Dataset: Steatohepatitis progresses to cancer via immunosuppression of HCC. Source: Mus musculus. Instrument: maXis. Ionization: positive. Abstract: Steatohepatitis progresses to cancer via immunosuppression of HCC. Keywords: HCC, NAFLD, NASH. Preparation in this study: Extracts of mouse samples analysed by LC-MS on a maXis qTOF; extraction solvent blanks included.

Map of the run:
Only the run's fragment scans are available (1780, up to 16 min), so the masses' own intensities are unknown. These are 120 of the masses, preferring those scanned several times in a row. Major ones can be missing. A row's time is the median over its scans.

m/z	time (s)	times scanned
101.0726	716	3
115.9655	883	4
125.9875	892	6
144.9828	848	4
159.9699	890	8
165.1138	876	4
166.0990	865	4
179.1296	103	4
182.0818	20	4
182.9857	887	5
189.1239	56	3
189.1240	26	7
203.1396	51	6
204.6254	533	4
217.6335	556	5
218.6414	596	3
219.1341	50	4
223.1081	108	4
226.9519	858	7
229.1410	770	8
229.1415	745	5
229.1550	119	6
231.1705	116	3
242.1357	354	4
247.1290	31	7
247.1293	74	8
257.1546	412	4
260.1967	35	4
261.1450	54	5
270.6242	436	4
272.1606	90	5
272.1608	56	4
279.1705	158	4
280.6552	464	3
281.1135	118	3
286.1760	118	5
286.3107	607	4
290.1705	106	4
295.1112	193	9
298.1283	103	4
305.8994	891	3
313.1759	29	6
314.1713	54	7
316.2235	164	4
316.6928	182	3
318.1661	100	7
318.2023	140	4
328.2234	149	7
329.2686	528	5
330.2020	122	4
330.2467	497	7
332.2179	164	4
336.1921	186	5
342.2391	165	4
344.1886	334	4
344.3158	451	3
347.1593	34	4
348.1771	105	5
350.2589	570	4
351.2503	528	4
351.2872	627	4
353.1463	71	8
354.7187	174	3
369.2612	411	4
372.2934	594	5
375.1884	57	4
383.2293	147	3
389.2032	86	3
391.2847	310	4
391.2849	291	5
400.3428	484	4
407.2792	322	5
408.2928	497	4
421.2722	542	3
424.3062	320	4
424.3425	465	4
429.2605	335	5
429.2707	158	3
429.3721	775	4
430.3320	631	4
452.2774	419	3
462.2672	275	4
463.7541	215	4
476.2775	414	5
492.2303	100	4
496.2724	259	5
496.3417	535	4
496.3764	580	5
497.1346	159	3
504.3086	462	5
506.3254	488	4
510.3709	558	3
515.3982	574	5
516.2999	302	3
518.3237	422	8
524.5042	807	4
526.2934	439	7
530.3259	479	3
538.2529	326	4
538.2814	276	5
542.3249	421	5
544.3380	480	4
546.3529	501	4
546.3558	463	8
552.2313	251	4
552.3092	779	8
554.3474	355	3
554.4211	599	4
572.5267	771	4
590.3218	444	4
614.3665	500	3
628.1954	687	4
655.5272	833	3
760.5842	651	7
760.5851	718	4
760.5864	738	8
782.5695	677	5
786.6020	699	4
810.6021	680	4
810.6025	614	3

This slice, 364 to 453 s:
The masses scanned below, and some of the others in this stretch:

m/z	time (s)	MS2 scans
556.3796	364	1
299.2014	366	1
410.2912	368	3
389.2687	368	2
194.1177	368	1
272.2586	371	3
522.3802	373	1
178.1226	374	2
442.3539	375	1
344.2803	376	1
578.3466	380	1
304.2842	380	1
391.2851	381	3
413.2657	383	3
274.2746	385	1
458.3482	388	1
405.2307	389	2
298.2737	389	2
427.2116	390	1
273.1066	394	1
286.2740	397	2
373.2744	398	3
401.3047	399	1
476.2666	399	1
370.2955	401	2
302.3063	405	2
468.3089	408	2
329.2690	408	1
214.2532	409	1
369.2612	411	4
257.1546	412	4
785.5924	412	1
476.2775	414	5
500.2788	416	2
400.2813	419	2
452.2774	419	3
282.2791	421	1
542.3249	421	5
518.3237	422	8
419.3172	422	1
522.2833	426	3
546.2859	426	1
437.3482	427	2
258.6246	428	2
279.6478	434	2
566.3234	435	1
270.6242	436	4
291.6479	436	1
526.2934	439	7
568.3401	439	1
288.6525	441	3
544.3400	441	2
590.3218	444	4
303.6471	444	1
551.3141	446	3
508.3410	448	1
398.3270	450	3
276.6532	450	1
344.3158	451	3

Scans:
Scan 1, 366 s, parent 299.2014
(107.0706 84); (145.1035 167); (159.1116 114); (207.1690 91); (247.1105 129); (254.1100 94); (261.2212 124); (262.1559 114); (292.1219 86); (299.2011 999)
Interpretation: Best ion formula, uncertain: C20H27O2+. This scan alone may not settle the call.

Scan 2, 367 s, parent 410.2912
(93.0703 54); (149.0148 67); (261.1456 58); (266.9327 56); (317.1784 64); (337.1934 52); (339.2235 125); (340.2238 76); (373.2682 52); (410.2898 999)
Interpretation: Best ion formula, uncertain: C23H40NO5+. This scan alone may not settle the call.

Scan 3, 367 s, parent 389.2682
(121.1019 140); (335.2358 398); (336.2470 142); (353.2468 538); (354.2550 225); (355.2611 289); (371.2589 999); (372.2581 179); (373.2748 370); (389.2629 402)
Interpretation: Ion formula C24H37O4+; adduct and structure open.

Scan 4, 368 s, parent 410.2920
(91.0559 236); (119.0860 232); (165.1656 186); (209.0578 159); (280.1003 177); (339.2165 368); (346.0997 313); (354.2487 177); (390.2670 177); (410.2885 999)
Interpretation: By mass alone: 119.0860 C9H11+.

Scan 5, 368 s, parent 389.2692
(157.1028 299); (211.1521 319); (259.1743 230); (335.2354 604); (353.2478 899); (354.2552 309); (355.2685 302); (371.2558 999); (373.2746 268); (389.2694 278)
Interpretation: Ion formula C24H37O4+; adduct and structure open.

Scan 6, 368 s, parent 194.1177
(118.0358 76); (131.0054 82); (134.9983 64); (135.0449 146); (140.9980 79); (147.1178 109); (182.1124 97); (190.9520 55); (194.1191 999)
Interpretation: Ion formula C11H16NO2+; adduct and structure open.

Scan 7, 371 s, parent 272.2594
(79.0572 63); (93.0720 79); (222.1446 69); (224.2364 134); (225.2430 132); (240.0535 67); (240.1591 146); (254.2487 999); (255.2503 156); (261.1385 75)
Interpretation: Best ion formula, uncertain: C16H34NO2+. (p = 0.62).
Chance of each structure for C16H33NO2 [M+H]+: 3-dehydrohexadecasphinganine, CCCCCCCCCCCCCC(=O)C(N)CO 13% | 15-hydroxy-N-methylpentadecanamide, CNC(=O)CCCCCCCCCCCCCCO 4% | something else 83%
Fragment ions: 254.2487 C16H32NO+ loss of H2O

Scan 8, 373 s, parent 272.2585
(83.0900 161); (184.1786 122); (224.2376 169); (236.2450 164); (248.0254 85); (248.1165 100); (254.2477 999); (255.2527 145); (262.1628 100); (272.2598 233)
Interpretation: C16H34NO2+; most likely C16H33NO2 as [M+H]+. No structure assigned. (p = 0.76).
Fragment ions: 272.2598 precursor | 254.2477 C16H32NO+ loss of H2O | 224.2376 C15H30N+ loss of CH4O2

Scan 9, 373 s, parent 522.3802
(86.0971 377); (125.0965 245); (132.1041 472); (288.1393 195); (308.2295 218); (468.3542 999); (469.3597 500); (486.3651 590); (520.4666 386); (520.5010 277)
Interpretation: Best ion formula, uncertain: C30H52NO6+. Much of the strong signal is not assigned to this ion.

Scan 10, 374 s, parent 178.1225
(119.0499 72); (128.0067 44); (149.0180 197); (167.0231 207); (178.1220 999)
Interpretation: Ion formula C11H16NO+; adduct and structure open. This scan alone may not settle the call.

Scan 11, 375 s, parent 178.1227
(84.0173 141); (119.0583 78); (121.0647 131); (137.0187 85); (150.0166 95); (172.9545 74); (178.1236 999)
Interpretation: Best ion formula, uncertain: C11H16NO+.

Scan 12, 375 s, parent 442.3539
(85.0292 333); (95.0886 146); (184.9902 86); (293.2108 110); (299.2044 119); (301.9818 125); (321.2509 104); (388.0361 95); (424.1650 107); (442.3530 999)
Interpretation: Best ion formula, uncertain: C25H48NO5+. This scan alone may not settle the call.

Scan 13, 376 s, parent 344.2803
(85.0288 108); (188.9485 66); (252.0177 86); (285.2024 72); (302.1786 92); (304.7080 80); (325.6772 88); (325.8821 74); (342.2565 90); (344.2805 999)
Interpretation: Best ion formula, uncertain: C19H38NO4+.

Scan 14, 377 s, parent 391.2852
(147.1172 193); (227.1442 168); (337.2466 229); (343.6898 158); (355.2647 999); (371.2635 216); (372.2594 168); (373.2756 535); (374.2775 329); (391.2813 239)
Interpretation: Ion formula C24H39O4+; adduct and structure open. Much of the strong signal is not assigned to this ion.

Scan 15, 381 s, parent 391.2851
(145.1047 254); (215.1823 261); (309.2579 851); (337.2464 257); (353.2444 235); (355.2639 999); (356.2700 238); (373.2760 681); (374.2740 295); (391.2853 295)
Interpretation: Ion formula C24H39O4+; adduct and structure open.

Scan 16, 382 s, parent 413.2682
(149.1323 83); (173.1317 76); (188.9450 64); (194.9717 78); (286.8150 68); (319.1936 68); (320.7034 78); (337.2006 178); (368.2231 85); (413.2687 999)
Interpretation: Best ion formula, uncertain: C24H38NaO4+. This scan alone may not settle the call.

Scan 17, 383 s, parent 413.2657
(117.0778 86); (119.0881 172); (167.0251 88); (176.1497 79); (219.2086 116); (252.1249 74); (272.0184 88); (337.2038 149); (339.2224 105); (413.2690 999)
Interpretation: Best ion formula, uncertain: C24H38NaO4+. This scan alone may not settle the call.

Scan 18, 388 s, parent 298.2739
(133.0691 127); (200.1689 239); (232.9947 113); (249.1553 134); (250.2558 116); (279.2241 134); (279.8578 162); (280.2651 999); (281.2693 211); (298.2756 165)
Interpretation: Ion formula C18H36NO2+; adduct and structure open.

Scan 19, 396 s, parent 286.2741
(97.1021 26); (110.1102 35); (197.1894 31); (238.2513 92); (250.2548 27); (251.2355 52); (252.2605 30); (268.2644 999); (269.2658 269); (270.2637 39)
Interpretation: C17H36NO2+; most likely C17H35NO2 as [M+H]+. No structure assigned. This scan alone may not settle the call. (p = 0.87).
Fragment ions: 268.2644 C17H34NO+ loss of H2O

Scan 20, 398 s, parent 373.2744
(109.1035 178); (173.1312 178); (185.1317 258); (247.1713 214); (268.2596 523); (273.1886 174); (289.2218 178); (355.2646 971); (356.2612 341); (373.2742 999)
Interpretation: Best ion formula, uncertain: C24H37O3+. Much of the strong signal is not assigned to this ion.

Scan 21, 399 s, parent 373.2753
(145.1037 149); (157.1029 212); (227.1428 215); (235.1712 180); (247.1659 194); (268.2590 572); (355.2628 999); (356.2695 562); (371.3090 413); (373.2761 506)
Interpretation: Ion formula C24H37O3+; adduct and structure open. This scan alone may not settle the call. Much of the strong signal is not assigned to this ion.

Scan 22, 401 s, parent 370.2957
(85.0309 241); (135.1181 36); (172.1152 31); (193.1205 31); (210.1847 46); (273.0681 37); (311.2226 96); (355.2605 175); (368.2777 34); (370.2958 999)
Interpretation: Best ion formula, uncertain: C21H40NO4+.

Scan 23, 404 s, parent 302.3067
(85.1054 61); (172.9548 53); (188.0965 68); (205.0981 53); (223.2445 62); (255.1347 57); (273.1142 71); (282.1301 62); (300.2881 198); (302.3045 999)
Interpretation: No confident match or formula.

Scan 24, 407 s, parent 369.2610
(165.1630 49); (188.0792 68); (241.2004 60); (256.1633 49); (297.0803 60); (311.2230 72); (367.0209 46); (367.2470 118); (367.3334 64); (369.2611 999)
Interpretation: Best ion formula, uncertain: C19H38NaO5+. This ion alone may not settle the call.

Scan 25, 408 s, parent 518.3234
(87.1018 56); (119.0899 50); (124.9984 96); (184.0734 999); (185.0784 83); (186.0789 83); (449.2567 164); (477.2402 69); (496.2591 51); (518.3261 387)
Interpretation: A weak lead: LPC 18:3, C26H48NO7P, [M+H]+. (p = 0.56).
Fragment ions: 518.3261 precursor | 184.0734 C5H15NO4P+

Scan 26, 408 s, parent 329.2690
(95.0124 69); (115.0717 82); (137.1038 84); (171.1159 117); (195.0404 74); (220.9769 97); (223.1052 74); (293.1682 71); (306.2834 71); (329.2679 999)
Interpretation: Best ion formula, uncertain: C19H37O4+. This scan alone may not settle the call.

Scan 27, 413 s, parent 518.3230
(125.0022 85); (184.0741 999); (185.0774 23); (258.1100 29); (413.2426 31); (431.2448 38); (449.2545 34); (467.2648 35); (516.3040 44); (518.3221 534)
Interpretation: Level 3: C26H48NO7P | [M+H]+ | LPC 18:3 or isomer. Double-bond position and branching are not determined. Belongs to lysophosphatidylcholine.
Fragment ions: 518.3221 precursor | 184.0741 C5H15NO4P+

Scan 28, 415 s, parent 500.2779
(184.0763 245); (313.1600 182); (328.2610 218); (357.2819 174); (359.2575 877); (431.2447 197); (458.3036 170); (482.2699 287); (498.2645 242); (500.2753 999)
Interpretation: Precursor ion composition C25H43NO7P+; no structure assigned.
Fragment ions: 500.2753 precursor | 482.2699 C25H41NO6P+ loss of H2O | 359.2575 C23H35O3+ | 184.0763 C12H10NO+

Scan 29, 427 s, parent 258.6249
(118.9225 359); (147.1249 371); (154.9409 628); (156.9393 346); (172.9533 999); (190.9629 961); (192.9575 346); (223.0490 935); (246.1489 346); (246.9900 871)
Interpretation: Reads as inorganic or metal-containing ion. This scan alone may not settle the call. (p = 0.78)

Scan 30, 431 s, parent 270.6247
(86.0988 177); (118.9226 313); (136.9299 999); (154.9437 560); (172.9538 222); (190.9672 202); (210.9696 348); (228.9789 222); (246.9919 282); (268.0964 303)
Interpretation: Reads as inorganic or metal-containing ion. (p = 0.80)

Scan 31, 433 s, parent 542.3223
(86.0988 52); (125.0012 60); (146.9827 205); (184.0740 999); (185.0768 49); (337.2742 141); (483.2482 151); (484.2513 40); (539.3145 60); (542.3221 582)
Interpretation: Best ion formula, uncertain: C26H50NNaO7P+. (p = 0.87). Class: Glycerophospholipids.
Fragment ions: 542.3221 precursor | 483.2482 C23H41NaO7P+ loss of C3H9N | 337.2742 C21H37O3+ | 146.9827 C2H5NaO4P+

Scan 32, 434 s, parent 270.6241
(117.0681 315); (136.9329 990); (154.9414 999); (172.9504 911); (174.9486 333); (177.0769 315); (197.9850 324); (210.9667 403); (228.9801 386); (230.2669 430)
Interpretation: Reads as inorganic or metal-containing ion. This scan alone may not settle the call. (p = 0.78)

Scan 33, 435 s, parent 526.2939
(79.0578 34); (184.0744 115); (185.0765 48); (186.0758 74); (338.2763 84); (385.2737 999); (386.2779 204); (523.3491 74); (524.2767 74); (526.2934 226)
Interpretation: Ion formula C27H45NO7P+; adduct and structure open.

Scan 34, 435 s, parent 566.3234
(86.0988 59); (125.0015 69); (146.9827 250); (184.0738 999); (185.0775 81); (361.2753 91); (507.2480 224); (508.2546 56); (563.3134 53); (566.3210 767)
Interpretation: Ion formula C28H50NNaO7P+; adduct and structure open. (p = 1.00). Class: Glycerophospholipids.
Fragment ions: 566.3210 precursor | 507.2480 C25H41NaO7P+ loss of C3H9N | 361.2753 C23H37O3+ | 146.9827 C2H5NaO4P+

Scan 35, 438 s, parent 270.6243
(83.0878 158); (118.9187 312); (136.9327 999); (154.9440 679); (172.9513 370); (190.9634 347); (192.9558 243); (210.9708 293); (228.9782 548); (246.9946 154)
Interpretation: Reads as inorganic or metal-containing ion. (p = 0.80)

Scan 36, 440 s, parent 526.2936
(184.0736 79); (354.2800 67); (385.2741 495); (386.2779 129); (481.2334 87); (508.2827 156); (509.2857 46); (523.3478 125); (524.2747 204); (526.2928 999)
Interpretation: Ion formula C27H45NO7P+; adduct and structure open. (p = 0.97). Class: Glycerophospholipids. This scan alone may not settle the call.
Fragment ions: 526.2928 precursor | 508.2827 C27H43NO6P+ loss of H2O | 385.2741 C25H37O3+ | 354.2800 C24H36NO+ | 184.0736 C5H15NO4P+

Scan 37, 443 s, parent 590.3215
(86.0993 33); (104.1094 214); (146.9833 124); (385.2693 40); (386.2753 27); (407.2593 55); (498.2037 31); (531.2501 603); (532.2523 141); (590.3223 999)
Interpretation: A weak lead: LPC 22:6, C30H50NO7P, [M+Na]+. This scan alone may not settle the call. (p = 0.69).
Fragment ions: 590.3223 precursor | 531.2501 C27H41NaO7P+ loss of C3H9N | 407.2593 C27H35O3+

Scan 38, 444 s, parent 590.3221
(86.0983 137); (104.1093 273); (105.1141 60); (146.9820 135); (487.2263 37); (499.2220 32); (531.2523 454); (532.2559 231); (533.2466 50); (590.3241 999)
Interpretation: A weak lead: LPC 22:6, C30H50NO7P, [M+Na]+. (p = 0.59).
Fragment ions: 590.3241 precursor | 532.2559 C27H42NaO7P+• | 531.2523 C27H41NaO7P+ loss of C3H9N | 146.9820 C2H5NaO4P+

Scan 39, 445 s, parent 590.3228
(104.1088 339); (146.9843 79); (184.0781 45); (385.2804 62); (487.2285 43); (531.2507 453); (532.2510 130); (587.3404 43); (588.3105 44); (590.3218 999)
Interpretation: Probably LPC 22:6, C30H50NO7P, as [M+Na]+. (p = 0.74).
Fragment ions: 590.3218 precursor | 531.2507 C27H41NaO7P+ loss of C3H9N | 146.9843 C4H4O4P+

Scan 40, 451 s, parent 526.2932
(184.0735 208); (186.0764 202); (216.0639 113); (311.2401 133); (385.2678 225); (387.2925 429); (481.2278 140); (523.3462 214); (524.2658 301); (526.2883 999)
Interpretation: Unassigned.

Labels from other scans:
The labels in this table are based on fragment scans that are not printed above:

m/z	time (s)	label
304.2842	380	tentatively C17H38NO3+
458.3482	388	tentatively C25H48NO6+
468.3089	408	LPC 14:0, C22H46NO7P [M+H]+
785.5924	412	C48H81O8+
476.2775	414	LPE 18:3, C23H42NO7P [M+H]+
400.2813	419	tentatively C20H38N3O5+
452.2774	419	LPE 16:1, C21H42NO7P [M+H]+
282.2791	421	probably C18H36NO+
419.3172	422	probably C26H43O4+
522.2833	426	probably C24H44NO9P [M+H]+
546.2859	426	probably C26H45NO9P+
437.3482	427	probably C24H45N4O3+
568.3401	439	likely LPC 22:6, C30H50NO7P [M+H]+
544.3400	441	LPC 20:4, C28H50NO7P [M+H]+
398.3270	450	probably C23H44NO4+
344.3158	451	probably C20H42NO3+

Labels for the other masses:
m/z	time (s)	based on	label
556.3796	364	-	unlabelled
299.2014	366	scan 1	tentatively C20H27O2+
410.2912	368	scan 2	tentatively C23H40NO5+
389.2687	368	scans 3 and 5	probably C24H37O4+
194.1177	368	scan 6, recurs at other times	probably C11H16NO2+ (perhaps background, or a peak's tail)
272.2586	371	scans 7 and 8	probably C16H33NO2 [M+H]+
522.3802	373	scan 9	tentatively C30H52NO6+ (the spectrum may be mixed)
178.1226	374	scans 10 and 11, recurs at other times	probably C11H16NO+ (perhaps background, or a peak's tail)
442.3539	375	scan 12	tentatively C25H48NO5+
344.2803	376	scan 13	tentatively C19H38NO4+
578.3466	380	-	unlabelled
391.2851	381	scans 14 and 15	probably C24H39O4+ (the spectrum may be mixed)
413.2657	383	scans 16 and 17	tentatively C24H38NaO4+
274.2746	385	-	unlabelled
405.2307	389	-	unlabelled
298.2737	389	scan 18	probably C18H36NO2+
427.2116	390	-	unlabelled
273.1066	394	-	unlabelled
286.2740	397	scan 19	probably C17H35NO2 [M+H]+
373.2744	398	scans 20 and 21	tentatively C24H37O3+ (the spectrum may be mixed)
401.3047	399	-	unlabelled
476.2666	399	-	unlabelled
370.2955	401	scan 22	tentatively C21H40NO4+
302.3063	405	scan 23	unlabelled
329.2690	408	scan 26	tentatively C19H37O4+
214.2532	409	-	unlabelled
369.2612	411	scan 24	tentatively C19H38NaO5+
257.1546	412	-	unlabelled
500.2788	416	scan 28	C25H43NO7P+
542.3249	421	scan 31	tentatively C26H50NNaO7P+
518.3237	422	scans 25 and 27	tentatively LPC 18:3, C26H48NO7P [M+H]+
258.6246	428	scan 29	probably an inorganic or metal-containing ion
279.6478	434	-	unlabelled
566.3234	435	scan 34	C28H50NNaO7P+
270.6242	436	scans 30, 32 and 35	probably an inorganic or metal-containing ion
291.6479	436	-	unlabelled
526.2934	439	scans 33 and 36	probably C27H45NO7P+
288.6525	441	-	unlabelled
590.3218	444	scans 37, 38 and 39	likely LPC 22:6, C30H50NO7P [M+Na]+
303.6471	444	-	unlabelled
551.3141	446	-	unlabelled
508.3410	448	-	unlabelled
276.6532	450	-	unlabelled